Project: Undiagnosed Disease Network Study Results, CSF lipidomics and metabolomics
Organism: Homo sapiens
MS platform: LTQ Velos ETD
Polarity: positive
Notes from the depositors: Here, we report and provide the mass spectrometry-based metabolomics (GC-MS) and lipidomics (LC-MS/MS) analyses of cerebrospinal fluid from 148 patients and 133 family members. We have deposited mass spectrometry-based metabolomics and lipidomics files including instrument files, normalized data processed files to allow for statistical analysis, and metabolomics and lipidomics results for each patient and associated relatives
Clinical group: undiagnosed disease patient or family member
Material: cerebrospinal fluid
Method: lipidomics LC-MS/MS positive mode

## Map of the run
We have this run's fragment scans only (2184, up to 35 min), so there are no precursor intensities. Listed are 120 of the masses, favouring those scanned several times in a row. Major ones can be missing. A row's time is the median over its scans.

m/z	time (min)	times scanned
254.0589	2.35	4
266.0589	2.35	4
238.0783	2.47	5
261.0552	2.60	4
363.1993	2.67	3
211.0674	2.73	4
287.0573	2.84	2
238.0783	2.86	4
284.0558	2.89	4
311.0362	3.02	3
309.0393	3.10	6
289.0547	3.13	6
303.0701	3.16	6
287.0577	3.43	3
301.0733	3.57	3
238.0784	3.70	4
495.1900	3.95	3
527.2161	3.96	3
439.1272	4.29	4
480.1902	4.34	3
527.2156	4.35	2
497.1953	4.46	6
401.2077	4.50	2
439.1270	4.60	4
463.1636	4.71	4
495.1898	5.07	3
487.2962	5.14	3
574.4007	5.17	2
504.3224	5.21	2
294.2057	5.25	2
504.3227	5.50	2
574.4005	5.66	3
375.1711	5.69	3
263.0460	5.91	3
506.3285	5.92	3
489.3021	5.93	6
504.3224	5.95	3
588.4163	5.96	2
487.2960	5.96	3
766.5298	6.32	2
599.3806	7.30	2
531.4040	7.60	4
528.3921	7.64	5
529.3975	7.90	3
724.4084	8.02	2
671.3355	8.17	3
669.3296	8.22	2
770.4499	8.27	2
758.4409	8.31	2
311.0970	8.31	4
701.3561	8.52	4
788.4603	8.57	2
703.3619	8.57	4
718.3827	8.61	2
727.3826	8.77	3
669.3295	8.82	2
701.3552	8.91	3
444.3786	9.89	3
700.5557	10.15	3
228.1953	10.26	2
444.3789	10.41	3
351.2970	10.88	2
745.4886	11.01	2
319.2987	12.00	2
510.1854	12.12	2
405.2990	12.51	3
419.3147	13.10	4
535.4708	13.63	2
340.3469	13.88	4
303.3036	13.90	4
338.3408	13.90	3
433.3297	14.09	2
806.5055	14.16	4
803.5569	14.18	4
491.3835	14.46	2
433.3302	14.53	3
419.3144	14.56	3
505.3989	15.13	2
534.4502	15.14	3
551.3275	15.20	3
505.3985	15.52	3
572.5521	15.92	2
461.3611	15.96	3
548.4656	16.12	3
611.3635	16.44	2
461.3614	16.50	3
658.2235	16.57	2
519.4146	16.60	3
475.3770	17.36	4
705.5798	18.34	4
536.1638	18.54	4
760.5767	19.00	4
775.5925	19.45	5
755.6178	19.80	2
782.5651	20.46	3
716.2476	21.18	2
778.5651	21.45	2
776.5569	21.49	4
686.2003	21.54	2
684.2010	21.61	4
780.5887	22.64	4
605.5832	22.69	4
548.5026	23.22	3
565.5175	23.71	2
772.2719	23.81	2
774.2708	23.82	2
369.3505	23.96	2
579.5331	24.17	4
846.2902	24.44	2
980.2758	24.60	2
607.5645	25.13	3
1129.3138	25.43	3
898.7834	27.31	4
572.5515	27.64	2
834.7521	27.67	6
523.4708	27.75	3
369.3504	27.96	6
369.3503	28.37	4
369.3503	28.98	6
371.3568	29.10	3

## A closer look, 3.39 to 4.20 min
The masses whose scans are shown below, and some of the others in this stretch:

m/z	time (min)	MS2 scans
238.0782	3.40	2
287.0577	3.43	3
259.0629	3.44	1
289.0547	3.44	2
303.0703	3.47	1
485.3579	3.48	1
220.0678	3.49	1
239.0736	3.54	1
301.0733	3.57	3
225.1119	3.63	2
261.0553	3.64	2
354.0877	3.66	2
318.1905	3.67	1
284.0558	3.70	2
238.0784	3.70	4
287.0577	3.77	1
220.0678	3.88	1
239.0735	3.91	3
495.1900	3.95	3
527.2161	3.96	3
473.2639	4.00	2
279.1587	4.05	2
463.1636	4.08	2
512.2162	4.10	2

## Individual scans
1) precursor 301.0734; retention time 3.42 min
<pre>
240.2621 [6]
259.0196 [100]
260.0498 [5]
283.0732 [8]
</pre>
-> Ion formula probably C16H14ClN2O2+. A better scan would help confirm this. Much of the strong signal is not assigned to this ion.

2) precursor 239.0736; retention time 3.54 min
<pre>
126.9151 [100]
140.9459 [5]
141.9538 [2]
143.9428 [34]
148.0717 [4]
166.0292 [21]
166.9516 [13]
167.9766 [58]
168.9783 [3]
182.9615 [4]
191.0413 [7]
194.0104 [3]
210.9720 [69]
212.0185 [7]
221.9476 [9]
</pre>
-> Ion formula probably C10H9F2N4O+. Much of the strong signal is not assigned to this ion.

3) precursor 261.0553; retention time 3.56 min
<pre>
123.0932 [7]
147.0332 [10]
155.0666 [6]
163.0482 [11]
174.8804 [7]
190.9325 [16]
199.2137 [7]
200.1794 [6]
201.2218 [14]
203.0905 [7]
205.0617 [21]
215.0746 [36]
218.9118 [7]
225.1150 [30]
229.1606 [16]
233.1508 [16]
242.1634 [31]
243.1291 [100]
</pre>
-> The ion is C10H8F2N4NaO+. Another ion of the same compound would help confirm this. Much of the strong signal is not assigned to this ion.

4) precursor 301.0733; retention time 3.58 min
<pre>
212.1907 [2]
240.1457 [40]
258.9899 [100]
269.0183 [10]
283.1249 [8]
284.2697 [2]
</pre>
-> Ion formula probably C16H14ClN2O2+. A better scan would help confirm this. Much of the strong signal is not assigned to this ion.

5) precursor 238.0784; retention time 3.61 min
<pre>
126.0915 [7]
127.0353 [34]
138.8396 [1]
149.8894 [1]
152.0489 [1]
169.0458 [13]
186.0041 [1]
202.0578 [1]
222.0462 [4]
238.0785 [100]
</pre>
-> Tentatively Fc1ccc(C2(Cn3cncn3)CO2)c(F)c1 or a related isomer (C11H9F2N3O, [M+H]+).
Peak assignments:
m/z 127.0353 C7H5F2+
m/z 169.0458 C9H7F2O+
m/z 222.0462 C10H6F2N3O+
m/z 238.0785 C11H10F2N3O+ (precursor)
Chance of each structure for C11H9F2N3O [M+H]+:
0.25 Fc1ccc(C2(Cn3cncn3)CO2)c(F)c1
0.75 not listed

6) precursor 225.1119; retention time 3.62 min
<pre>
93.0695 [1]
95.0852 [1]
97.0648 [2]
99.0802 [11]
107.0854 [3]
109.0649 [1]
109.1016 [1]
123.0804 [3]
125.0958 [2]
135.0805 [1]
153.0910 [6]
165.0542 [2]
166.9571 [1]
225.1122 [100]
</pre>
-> Ion formula probably C12H17O4+. A better scan would help confirm this.
Peak assignments:
m/z 93.0695 C7H9+
m/z 95.0852 C7H11+
m/z 97.0648 C6H9O+
m/z 99.0802 C6H11O+
m/z 107.0854 C8H11+
m/z 109.0649 C7H9O+
m/z 109.1016 C8H13+
m/z 123.0804 C8H11O+
m/z 125.0958 C8H13O+
m/z 135.0805 C9H11O+
m/z 153.0910 C9H13O2+
m/z 165.0542 C9H9O3+
m/z 225.1122 C12H17O4+ (precursor)

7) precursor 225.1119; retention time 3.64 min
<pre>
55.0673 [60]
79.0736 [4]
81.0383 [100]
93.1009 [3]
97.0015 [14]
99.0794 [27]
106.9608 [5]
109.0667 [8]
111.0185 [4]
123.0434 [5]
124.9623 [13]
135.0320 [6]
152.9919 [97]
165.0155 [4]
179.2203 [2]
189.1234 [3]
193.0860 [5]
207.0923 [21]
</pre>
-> Ion formula probably C12H17O4+. A better scan would help confirm this. Much of the strong signal is not assigned to this ion.

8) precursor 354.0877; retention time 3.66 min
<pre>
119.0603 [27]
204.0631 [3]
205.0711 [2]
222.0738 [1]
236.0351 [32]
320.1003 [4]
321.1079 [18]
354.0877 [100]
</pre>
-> Likely Cc1c(OCC(F)(F)F)ccnc1CSc1nc2ccccc2[nH]1 (C16H14F3N3OS, [M+H]+).
Peak assignments:
m/z 119.0603 C7H7N2+ (piece *c1nc2ccccc2[nH]1)
m/z 204.0631 C9H9F3NO+ (piece *Cc1nccc(OCC(F)(F)F)c1C)
m/z 236.0351 C9H9F3NOS+ (piece *SCc1nccc(OCC(F)(F)F)c1C)
m/z 320.1003 C16H13F3N3O+
m/z 321.1079 C16H14F3N3O+•
m/z 354.0877 C16H15F3N3OS+ (precursor)
Chance of each structure for C16H14F3N3OS [M+H]+:
0.81 Cc1c(OCC(F)(F)F)ccnc1CSc1nc2ccccc2[nH]1
0.19 not listed

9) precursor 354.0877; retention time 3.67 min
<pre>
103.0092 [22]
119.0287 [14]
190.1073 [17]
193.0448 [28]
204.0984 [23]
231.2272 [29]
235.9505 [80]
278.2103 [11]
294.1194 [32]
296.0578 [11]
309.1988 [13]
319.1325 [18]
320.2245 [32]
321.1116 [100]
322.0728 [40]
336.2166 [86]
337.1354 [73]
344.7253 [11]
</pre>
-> The ion is C16H15F3N3OS+. A better scan would help confirm this.

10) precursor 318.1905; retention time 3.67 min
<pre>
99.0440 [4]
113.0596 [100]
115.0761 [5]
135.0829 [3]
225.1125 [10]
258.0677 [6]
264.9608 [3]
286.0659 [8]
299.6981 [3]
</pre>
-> Ion formula probably C15H28NO6+.
Peak assignments:
m/z 113.0596 C6H9O2+
m/z 115.0761 C6H11O2+
m/z 225.1125 C12H17O4+

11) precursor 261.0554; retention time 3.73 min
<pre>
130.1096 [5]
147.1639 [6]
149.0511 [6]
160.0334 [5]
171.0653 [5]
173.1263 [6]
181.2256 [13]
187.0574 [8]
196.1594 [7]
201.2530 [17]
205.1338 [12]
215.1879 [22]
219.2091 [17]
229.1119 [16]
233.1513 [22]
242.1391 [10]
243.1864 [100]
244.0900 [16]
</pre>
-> Ion formula probably C10H8F2N4NaO+. Another ion of the same compound would help confirm this. Much of the strong signal is not assigned to this ion.

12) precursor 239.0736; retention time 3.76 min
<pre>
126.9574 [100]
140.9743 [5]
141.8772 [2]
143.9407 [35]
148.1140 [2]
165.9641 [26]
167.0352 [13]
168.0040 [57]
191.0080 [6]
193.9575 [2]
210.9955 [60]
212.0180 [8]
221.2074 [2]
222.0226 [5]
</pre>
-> The ion is C10H9F2N4O+. A better scan would help confirm this. Much of the strong signal is not assigned to this ion.

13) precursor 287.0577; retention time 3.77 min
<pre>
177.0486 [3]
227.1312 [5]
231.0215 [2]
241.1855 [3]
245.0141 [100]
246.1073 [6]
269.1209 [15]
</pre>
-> Ion formula probably C15H12ClN2O2+. A better scan would help confirm this. Much of the strong signal is not assigned to this ion.

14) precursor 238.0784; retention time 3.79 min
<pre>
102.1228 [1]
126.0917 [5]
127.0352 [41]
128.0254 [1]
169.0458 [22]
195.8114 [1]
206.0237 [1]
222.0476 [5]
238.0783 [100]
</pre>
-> Tentatively Fc1ccc(C2(Cn3cncn3)CO2)c(F)c1 or a related isomer (C11H9F2N3O, [M+H]+).
Peak assignments:
m/z 127.0352 C7H5F2+
m/z 169.0458 C9H7F2O+
m/z 222.0476 C10H6F2N3O+
m/z 238.0783 C11H10F2N3O+ (precursor)
Chance of each structure for C11H9F2N3O [M+H]+:
0.25 Fc1ccc(C2(Cn3cncn3)CO2)c(F)c1
0.75 not listed

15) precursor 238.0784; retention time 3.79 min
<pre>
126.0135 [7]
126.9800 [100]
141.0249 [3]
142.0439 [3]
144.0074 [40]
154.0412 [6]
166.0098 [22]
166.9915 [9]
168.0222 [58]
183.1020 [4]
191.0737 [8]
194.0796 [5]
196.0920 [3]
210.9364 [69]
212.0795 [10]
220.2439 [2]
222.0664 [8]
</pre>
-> The ion is C11H10F2N3O+. A better scan would help confirm this. Much of the strong signal is not assigned to this ion.

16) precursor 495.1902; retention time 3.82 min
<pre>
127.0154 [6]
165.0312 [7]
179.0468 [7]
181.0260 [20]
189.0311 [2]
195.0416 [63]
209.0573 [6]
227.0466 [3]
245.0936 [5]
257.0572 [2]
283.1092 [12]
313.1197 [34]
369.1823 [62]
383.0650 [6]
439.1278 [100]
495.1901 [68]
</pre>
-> Neutral losses: C4H8 to 439.1278. Tentative formulas, best first: C21H37O9P2+ 0.83. The first would be C21H36O9P2 as [M+H]+. Under C21H37O9P2+: assigned product ions: 439.1278 C17H29O9P2+, 383.0650 C13H21O9P2+, 369.1823 C19H30O5P+, 313.1197 C15H22O5P+, 283.1092 C14H20O4P+, 245.0936 C11H18O4P+, 209.0573 C7H14O5P+, 195.0416 C6H12O5P+, 181.0260 C5H10O5P+, 179.0468 C6H12O4P+, 165.0312 C5H10O4P+, 127.0154 C2H8O4P+. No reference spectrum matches.

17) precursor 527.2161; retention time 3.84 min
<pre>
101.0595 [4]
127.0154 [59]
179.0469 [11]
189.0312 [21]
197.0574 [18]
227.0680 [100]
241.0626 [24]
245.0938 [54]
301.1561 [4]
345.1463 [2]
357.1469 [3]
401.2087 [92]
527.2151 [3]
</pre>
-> Likely formula C22H40O10P2 ([M+H]+, ion C22H41O10P2+).
Peak assignments:
m/z 127.0154 C2H8O4P+
m/z 179.0469 C6H12O4P+
m/z 189.0312 C7H10O4P+
m/z 197.0574 C6H14O5P+
m/z 227.0680 C7H16O6P+
m/z 241.0626 C11H14O4P+
m/z 245.0938 C11H18O4P+
m/z 401.2087 C20H34O6P+
m/z 527.2151 C22H41O10P2+ (precursor)
Chance of each structure for C22H40O10P2 [M+H]+:
0.14 COP(=O)(OC)OCC(CO)(CO)COP(=O)(OC)Oc1ccc(C(C)(C)C)cc1C(C)(C)C (in silico)
0.86 not listed

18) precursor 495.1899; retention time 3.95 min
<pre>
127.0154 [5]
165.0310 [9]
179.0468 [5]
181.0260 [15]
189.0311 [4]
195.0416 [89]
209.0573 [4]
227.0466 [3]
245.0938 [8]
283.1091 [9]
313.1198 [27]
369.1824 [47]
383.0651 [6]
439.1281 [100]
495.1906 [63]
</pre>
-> Neutral losses: C4H8 to 439.1281. Tentative formulas, best first: C21H37O9P2+ 0.85. The first would be C21H36O9P2 as [M+H]+. Under C21H37O9P2+: fragment formulas: 439.1281 C17H29O9P2+, 383.0651 C13H21O9P2+, 369.1824 C19H30O5P+, 313.1198 C15H22O5P+, 283.1091 C14H20O4P+, 245.0938 C11H18O4P+, 195.0416 C6H12O5P+, 181.0260 C5H10O5P+, 179.0468 C6H12O4P+, 165.0310 C5H10O4P+, 127.0154 C2H8O4P+. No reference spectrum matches.

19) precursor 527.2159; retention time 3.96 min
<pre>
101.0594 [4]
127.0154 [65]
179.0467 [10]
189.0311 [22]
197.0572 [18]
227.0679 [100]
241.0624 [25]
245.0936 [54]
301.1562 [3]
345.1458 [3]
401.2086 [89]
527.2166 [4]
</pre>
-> Likely formula C22H40O10P2 ([M+H]+, ion C22H41O10P2+).
Peak assignments:
m/z 127.0154 C2H8O4P+
m/z 179.0467 C6H12O4P+
m/z 189.0311 C7H10O4P+
m/z 197.0572 C6H14O5P+
m/z 227.0679 C7H16O6P+
m/z 241.0624 C11H14O4P+
m/z 245.0936 C11H18O4P+
m/z 401.2086 C20H34O6P+
m/z 527.2166 C22H41O10P2+ (precursor)
Chance of each structure for C22H40O10P2 [M+H]+:
0.14 COP(=O)(OC)OCC(CO)(CO)COP(=O)(OC)Oc1ccc(C(C)(C)C)cc1C(C)(C)C (in silico)
0.86 not listed

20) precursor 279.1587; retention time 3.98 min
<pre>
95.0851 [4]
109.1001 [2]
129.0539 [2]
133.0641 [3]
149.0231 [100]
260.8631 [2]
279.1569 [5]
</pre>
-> Tentatively Dibutyl phthalate, CCCCOC(=O)c1ccccc1C(=O)OCCCC or a related isomer (C16H22O4, [M+H]+). Class: Benzene and substituted derivatives.
Peak assignments:
m/z 149.0231 C8H5O3+
m/z 279.1569 C16H23O4+ (precursor)

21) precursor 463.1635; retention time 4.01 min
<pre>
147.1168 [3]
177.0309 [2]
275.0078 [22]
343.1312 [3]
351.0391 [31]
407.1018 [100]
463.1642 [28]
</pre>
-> Neutral losses: C4H8 to 407.1018. Tentative formulas, best first: C20H33O8P2+ 0.45; C25H29NaO5P+ 0.09. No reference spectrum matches.

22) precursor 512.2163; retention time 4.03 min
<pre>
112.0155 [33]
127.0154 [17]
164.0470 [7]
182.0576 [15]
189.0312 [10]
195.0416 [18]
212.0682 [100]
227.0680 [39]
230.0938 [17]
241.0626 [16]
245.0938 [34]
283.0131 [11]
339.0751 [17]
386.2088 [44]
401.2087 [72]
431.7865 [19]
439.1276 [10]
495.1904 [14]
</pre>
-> Precursor ion composition C21H40NO9P2+; no structure assigned.
Peak assignments:
m/z 127.0154 C2H8O4P+
m/z 164.0470 C5H11NO3P+
m/z 182.0576 C5H13NO4P+
m/z 189.0312 C7H10O4P+
m/z 195.0416 C6H12O5P+
m/z 212.0682 C6H15NO5P+
m/z 227.0680 C7H16O6P+
m/z 230.0938 C10H17NO3P+
m/z 241.0626 C11H14O4P+
m/z 245.0938 C11H18O4P+
m/z 283.0131 C8H13O7P2+
m/z 339.0751 C12H21O7P2+
m/z 386.2088 C19H33NO5P+
m/z 401.2087 C20H34O6P+
m/z 439.1276 C17H29O9P2+
m/z 495.1904 C21H37O9P2+

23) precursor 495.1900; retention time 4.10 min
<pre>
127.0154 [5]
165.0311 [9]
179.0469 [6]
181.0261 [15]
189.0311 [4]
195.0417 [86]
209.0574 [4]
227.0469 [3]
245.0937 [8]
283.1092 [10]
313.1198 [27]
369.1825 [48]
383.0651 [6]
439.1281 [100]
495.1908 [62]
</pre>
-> Neutral losses: C4H8 to 439.1281. Tentative formulas, best first: C21H37O9P2+ 0.85. The first would be C21H36O9P2 as [M+H]+. Under C21H37O9P2+: fragments: 439.1281 C17H29O9P2+, 383.0651 C13H21O9P2+, 369.1825 C19H30O5P+, 313.1198 C15H22O5P+, 283.1092 C14H20O4P+, 245.0937 C11H18O4P+, 209.0574 C7H14O5P+, 195.0417 C6H12O5P+, 181.0261 C5H10O5P+, 179.0469 C6H12O4P+, 165.0311 C5H10O4P+, 127.0154 C2H8O4P+. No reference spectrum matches.

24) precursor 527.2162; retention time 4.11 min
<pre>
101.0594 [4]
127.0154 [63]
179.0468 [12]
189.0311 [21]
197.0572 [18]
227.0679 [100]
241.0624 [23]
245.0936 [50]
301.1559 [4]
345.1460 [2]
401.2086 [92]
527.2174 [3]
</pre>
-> Likely formula C22H40O10P2 ([M+H]+, ion C22H41O10P2+).
Peak assignments:
m/z 101.0594 C5H9O2+
m/z 127.0154 C2H8O4P+
m/z 179.0468 C6H12O4P+
m/z 189.0311 C7H10O4P+
m/z 197.0572 C6H14O5P+
m/z 227.0679 C7H16O6P+
m/z 241.0624 C11H14O4P+
m/z 245.0936 C11H18O4P+
m/z 401.2086 C20H34O6P+
m/z 527.2174 C22H41O10P2+ (precursor)
Chance of each structure for C22H40O10P2 [M+H]+:
0.14 COP(=O)(OC)OCC(CO)(CO)COP(=O)(OC)Oc1ccc(C(C)(C)C)cc1C(C)(C)C (in silico)
0.86 not listed

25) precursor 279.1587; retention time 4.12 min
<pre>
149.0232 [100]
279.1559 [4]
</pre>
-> Tentatively Dibutyl phthalate, CCCCOC(=O)c1ccccc1C(=O)OCCCC or a related isomer (C16H22O4, [M+H]+).
Peak assignments:
m/z 149.0232 C8H5O3+
m/z 279.1559 C16H23O4+ (precursor)
Chance of each structure for C16H22O4 [M+H]+:
0.34 Dibutyl phthalate, CCCCOC(=O)c1ccccc1C(=O)OCCCC
0.05 Diisobutyl phthalate, CC(C)COC(=O)c1ccccc1C(=O)OCC(C)C
0.05 Octyl hydrogen phthalate, CCCCCCCCOC(=O)c1ccccc1C(=O)O
0.56 not listed

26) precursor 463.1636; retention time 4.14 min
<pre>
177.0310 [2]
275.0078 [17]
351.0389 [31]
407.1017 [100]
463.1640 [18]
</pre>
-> Neutral losses: C4H8 to 407.1017. Tentative formulas, best first: C20H33O8P2+ 0.49; C25H29NaO5P+ 0.08. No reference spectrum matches.

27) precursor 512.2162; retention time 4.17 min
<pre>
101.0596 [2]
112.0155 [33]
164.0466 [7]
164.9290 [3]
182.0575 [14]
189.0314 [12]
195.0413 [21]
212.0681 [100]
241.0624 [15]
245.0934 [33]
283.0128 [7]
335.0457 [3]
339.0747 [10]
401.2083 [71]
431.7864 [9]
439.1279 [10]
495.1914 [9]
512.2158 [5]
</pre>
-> Tentative formulas, best first: C21H40NO9P2+ 0.67. Under C21H40NO9P2+: fragment formulas: 495.1914 C21H37O9P2+, 439.1279 C17H29O9P2+, 401.2083 C20H34O6P+, 339.0747 C12H21O7P2+, 283.0128 C8H13O7P2+, 245.0934 C11H18O4P+, 241.0624 C11H14O4P+, 212.0681 C6H15NO5P+, 195.0413 C6H12O5P+, 189.0314 C7H10O4P+, 182.0575 C5H13NO4P+, 164.0466 C5H11NO3P+, 112.0155 CH7NO3P+. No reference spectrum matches.

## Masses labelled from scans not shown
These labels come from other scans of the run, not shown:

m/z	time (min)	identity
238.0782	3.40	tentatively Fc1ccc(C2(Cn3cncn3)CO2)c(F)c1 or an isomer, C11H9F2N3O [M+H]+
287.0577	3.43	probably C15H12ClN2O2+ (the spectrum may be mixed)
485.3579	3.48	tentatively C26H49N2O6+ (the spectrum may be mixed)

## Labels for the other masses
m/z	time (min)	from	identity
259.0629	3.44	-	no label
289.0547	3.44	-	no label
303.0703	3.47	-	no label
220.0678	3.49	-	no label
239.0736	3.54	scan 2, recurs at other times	tentatively C10H9F2N4O+ (the spectrum may be mixed) (perhaps background, or a peak's tail)
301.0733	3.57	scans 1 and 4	tentatively C16H14ClN2O2+ (the spectrum may be mixed)
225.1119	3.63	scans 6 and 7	tentatively C12H17O4+
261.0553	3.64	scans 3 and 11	probably C10H8F2N4NaO+ (the spectrum may be mixed)
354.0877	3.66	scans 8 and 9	likely Cc1c(OCC(F)(F)F)ccnc1CSc1nc2ccccc2[nH]1, C16H14F3N3OS [M+H]+
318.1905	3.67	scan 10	tentatively C15H28NO6+
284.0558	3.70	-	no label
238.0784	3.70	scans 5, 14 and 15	tentatively Fc1ccc(C2(Cn3cncn3)CO2)c(F)c1 or an isomer, C11H9F2N3O [M+H]+
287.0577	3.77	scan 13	tentatively C15H12ClN2O2+ (the spectrum may be mixed)
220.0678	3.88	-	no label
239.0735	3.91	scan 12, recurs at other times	probably C10H9F2N4O+ (the spectrum may be mixed) (perhaps background, or a peak's tail)
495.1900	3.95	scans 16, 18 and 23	no label
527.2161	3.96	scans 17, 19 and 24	probably C22H40O10P2 [M+H]+
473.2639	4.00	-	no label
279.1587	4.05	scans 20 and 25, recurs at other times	tentatively Dibutyl phthalate or an isomer, C16H22O4 [M+H]+, usually a lab contaminant (perhaps background, or a peak's tail)
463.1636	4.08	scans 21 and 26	no label
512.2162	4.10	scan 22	C21H40NO9P2+